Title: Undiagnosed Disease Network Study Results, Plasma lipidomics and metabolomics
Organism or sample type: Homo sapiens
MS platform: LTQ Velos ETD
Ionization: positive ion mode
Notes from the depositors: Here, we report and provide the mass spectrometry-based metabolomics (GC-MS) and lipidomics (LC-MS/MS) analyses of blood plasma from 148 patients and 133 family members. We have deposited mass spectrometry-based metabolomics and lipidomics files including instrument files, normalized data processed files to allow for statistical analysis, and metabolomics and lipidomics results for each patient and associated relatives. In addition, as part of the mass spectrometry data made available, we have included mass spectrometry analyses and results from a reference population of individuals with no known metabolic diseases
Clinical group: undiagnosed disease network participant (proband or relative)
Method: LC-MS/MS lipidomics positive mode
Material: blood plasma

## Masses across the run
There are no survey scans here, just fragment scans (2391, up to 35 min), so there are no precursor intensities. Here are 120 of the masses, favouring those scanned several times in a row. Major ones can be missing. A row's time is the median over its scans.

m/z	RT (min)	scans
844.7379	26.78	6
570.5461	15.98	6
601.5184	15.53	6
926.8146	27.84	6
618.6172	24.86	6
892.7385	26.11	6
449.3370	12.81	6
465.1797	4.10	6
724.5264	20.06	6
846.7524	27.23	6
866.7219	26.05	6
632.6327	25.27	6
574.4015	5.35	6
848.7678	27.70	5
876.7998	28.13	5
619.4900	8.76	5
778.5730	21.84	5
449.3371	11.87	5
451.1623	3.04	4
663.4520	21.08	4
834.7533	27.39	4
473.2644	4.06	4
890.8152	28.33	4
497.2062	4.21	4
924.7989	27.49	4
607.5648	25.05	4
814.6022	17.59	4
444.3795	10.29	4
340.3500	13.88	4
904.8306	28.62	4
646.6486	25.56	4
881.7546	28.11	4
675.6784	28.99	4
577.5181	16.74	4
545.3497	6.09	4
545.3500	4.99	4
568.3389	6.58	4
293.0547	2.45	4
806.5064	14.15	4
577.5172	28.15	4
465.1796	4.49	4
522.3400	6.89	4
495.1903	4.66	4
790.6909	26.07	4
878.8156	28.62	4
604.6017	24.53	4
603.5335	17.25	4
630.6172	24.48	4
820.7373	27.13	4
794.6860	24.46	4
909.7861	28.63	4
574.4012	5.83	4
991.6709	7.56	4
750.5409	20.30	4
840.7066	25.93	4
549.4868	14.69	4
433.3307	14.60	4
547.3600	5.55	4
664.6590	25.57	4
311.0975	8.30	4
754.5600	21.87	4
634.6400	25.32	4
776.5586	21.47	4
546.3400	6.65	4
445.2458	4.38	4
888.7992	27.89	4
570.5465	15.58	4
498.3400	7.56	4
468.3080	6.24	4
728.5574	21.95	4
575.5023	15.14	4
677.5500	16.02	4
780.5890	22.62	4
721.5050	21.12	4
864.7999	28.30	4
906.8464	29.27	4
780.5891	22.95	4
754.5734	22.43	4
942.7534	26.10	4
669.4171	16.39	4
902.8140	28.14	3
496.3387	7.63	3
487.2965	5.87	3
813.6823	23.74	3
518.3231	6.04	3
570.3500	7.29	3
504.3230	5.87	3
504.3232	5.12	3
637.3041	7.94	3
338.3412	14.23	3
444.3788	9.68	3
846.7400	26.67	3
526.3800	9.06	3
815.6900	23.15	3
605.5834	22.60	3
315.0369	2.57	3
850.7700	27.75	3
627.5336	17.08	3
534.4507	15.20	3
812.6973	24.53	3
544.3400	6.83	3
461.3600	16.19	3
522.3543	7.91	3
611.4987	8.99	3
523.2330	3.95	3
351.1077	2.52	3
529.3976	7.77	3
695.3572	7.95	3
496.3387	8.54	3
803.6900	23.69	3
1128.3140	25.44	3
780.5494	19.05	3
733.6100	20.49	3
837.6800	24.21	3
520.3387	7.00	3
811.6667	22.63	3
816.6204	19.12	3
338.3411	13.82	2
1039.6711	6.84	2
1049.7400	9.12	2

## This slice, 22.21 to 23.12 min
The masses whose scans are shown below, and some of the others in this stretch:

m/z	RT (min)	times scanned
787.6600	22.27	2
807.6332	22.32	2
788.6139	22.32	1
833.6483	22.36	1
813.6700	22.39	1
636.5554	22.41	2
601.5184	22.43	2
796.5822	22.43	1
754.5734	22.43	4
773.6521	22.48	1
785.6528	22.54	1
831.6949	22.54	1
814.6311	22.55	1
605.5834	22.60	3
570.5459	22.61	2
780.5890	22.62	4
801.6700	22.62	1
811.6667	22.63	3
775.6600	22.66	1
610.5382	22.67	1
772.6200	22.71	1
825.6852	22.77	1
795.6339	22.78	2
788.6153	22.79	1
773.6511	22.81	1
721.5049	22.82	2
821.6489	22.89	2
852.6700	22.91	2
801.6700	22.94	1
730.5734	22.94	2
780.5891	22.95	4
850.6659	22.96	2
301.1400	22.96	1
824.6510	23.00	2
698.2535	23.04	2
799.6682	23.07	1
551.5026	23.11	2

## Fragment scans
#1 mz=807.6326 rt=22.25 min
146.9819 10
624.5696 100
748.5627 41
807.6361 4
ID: A weak lead: SM 40:2;O2, C45H89N2O6P, [M+Na]+.
Annotated peaks:
807.6361 C45H89N2NaO6P+ (precursor)
748.5627 C42H80NNaO6P+ loss of C3H9N
146.9819 C2H5NaO4P+

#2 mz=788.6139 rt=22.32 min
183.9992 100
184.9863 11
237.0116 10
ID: Ion formula probably C44H87NO8P+. A better scan would help confirm this.

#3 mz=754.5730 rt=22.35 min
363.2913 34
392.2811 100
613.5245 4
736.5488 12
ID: Ion formula probably C43H81NO7P+.

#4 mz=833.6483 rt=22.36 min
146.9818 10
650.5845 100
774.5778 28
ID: Likely the lipid SM 42:3;O2 (C47H91N2O6P, [M+Na]+).
Annotated peaks:
774.5778 C44H82NNaO6P+ loss of C3H9N
146.9818 C2H5NaO4P+

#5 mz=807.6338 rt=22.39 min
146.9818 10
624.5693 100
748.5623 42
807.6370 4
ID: A weak lead: SM 40:2;O2, C45H89N2O6P, [M+Na]+.
Annotated peaks:
807.6370 C45H89N2NaO6P+ (precursor)
748.5623 C42H80NNaO6P+ loss of C3H9N
146.9818 C2H5NaO4P+

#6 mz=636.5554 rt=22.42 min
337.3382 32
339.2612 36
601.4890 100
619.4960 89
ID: Ion formula probably C39H74NO5+. Some main peaks are unassigned, so the spectrum may be mixed.

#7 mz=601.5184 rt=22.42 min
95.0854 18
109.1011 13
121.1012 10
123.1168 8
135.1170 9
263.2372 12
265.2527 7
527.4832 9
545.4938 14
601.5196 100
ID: Ion formula probably C39H69O4+.
Annotated peaks:
601.5196 C39H69O4+ (precursor)
545.4938 C36H65O3+ loss of C3H4O
527.4832 C36H63O2+ loss of C3H6O2
265.2527 C18H33O+
263.2372 C18H31O+
135.1170 C10H15+
123.1168 C9H15+
121.1012 C9H13+
109.1011 C8H13+
95.0854 C7H11+

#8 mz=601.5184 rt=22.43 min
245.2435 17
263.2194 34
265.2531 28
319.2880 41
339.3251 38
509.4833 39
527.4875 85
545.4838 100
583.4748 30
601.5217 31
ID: Ion formula probably C39H69O4+. A better scan would help confirm this. Some main peaks are unassigned, so the spectrum may be mixed.

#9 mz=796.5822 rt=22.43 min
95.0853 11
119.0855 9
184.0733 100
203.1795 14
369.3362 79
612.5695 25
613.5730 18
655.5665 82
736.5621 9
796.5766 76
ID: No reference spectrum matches. Formula: undetermined. Neutral losses: C2H8NO4P to 655.5665. Low-mass fragments fit 119.0855 C9H11+, 95.0853 C7H11+.

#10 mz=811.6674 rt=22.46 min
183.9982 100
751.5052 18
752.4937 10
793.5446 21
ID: Composition C47H92N2O6P+; not identified further. A better scan would help confirm this. Some main peaks are unassigned, so the spectrum may be mixed.

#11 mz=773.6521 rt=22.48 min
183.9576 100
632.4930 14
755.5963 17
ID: Ion formula probably C44H90N2O6P+. A better scan would help confirm this. Some main peaks are unassigned, so the spectrum may be mixed.

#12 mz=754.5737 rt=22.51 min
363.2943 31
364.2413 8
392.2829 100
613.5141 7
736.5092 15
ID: Composition C43H81NO7P+; not identified further. A better scan would help confirm this.

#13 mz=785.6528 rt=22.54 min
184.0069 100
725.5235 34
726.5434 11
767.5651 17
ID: Likely the lipid SM 40:2;O2 (C45H89N2O6P, [M+H]+). A better scan would help confirm this.

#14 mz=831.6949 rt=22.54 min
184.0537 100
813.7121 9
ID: Ion formula probably C47H96N2O7P+. A better scan would help confirm this.

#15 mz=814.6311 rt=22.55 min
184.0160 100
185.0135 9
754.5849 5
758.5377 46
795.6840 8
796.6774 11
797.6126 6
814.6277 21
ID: C46H89NO8P+; most likely C46H88NO8P as [M+H]+. No structure assigned. A better scan would help confirm this.
Annotated peaks:
814.6277 C46H89NO8P+ (precursor)
184.0160 C7H7NO3P+

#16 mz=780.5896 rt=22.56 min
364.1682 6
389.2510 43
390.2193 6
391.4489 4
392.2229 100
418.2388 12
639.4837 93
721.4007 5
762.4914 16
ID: Ion formula probably C45H83NO7P+. A better scan would help confirm this.

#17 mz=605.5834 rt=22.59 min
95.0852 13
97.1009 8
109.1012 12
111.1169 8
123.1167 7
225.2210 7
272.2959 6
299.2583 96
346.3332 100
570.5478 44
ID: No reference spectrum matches. Formula: undetermined. Neutral losses: H2O + NH3 to 570.5478. Low-mass fragments fit 123.1167 C9H15+, 111.1169 C8H15+, 109.1012 C8H13+, 97.1009 C7H13+, 95.0852 C7H11+.

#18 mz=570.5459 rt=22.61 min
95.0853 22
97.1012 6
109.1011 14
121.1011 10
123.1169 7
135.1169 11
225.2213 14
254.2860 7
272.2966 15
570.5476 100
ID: Ion formula probably C35H72NO4+. A better scan would help confirm this.
Annotated peaks:
570.5476 C35H72NO4+ (precursor)
225.2213 C15H29O+
135.1169 C10H15+
123.1169 C9H15+
121.1011 C9H13+
109.1011 C8H13+
97.1012 C7H13+
95.0853 C7H11+

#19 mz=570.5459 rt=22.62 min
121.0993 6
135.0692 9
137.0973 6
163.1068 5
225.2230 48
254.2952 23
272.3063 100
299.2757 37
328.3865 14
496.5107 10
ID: Ion formula probably C35H72NO4+. A better scan would help confirm this.

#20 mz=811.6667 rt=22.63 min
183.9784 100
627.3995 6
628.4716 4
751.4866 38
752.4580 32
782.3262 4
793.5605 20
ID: Ion formula probably C47H92N2O6P+. A better scan would help confirm this.

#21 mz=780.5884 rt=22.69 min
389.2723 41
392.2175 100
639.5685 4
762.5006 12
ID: Ion formula probably C45H83NO7P+.

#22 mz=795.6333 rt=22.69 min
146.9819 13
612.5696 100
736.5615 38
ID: C44H89N2NaO6P+; most likely C44H89N2O6P as [M+Na]+. No structure assigned. Likely class: Sphingolipids.
Annotated peaks:
736.5615 C41H80NNaO6P+ loss of C3H9N
146.9819 C2H5NaO4P+

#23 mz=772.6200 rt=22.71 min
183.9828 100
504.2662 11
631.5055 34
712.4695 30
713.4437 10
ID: Ion formula probably C44H87NO7P+. A better scan would help confirm this. Some main peaks are unassigned, so the spectrum may be mixed.

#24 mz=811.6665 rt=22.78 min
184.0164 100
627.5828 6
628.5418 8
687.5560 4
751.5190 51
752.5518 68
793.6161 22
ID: Ion formula probably C47H92N2O6P+. A better scan would help confirm this. Some main peaks are unassigned, so the spectrum may be mixed.

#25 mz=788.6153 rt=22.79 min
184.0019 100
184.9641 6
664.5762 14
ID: Ion formula probably C44H87NO8P+.

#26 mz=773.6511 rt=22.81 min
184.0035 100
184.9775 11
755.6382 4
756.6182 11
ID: Appears at about the same time as scan 22, and the two masses fit one molecule, C44H89N2O6P, as [M+Na]+ there and [M+H]+ here. That would make the ion C44H90N2O6P+.

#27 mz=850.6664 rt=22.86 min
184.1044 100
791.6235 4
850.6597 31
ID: Ion formula probably C50H93NO7P+. A better scan would help confirm this. Some main peaks are unassigned, so the spectrum may be mixed.

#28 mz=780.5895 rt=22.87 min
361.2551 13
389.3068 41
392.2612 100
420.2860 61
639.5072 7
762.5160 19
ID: Composition C45H83NO7P+; not identified further. A better scan would help confirm this.

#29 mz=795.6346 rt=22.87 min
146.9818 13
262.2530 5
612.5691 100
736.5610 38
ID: C44H89N2NaO6P+; most likely C44H89N2O6P as [M+Na]+. No structure assigned.
Annotated peaks:
736.5610 C41H80NNaO6P+ loss of C3H9N
612.5691 C39H75NNaO2+ loss of C5H14NO4P
262.2530 C18H32N+
146.9818 C2H5NaO4P+

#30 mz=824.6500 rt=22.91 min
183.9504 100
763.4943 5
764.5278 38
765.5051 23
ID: Ion formula probably C48H91NO7P+. A better scan would help confirm this. Some main peaks are unassigned, so the spectrum may be mixed.

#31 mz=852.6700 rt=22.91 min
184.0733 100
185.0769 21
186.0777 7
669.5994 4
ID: Likely the lipid PC O-42:5 (C50H92NO7P, [M+H]+). What was isolated is the M+2 isotope of that ion.

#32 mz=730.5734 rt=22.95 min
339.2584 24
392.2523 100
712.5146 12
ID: Composition C41H81NO7P+; not identified further. A better scan would help confirm this.

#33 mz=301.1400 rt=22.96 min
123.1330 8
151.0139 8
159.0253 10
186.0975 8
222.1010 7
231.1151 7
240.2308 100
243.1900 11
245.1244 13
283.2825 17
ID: Ion formula probably C16H22NaO4+. A better scan would help confirm this.

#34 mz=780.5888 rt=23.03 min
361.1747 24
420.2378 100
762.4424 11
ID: Ion formula probably C45H83NO7P+.

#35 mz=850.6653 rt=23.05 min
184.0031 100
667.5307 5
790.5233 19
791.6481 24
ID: Likely the lipid PC 42:3 (C50H94NO8P, [M+H-H2O]+). A better scan would help confirm this.

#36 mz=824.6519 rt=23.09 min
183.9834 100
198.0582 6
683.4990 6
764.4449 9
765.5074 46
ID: Ion formula probably C48H91NO7P+. A better scan would help confirm this. Some main peaks are unassigned, so the spectrum may be mixed.

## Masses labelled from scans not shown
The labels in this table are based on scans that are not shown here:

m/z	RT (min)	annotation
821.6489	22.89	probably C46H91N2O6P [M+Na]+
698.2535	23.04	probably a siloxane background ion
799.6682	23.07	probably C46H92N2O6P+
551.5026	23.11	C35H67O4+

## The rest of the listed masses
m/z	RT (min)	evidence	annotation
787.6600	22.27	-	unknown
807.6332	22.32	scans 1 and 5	tentatively SM 40:2;O2, C45H89N2O6P [M+Na]+
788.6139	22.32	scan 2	tentatively C44H87NO8P+
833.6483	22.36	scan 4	likely SM 42:3;O2, C47H91N2O6P [M+Na]+
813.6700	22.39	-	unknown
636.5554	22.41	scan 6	tentatively C39H74NO5+ (the spectrum may be mixed)
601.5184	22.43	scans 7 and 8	tentatively C39H69O4+
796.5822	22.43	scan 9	unknown
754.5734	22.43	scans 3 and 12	tentatively C43H81NO7P+
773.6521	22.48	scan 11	tentatively C44H90N2O6P+ (the spectrum may be mixed)
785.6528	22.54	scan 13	likely SM 40:2;O2, C45H89N2O6P [M+H]+
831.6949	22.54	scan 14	tentatively C47H96N2O7P+
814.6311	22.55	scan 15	probably C46H88NO8P [M+H]+
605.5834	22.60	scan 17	unknown
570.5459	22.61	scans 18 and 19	tentatively C35H72NO4+
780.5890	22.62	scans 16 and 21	tentatively C45H83NO7P+
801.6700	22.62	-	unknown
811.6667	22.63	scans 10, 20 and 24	probably C47H92N2O6P+ (the spectrum may be mixed)
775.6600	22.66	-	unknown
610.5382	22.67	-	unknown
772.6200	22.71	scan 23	tentatively C44H87NO7P+ (the spectrum may be mixed)
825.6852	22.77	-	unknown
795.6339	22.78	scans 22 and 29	probably C44H89N2O6P [M+Na]+
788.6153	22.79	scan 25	tentatively C44H87NO8P+
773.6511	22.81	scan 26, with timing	probably [M+H]+ of the molecule that gives 795.6339 (C44H89N2O6P)
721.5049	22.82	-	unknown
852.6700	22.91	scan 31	perhaps an isotope peak of C50H93NO7P+
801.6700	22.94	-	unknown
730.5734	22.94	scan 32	probably C41H81NO7P+
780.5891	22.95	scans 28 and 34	probably C45H83NO7P+
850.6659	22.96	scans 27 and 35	likely PC 42:3, C50H94NO8P [M+H-H2O]+
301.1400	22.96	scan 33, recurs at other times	tentatively C16H22NaO4+ (perhaps background, or a peak's tail)
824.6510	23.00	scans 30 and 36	tentatively C48H91NO7P+ (the spectrum may be mixed)

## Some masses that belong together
- At 22.78 min, 2 masses probably come from one molecule, C44H89N2O6P: 795.6339 [M+Na]+ and 773.6511 [M+H]+.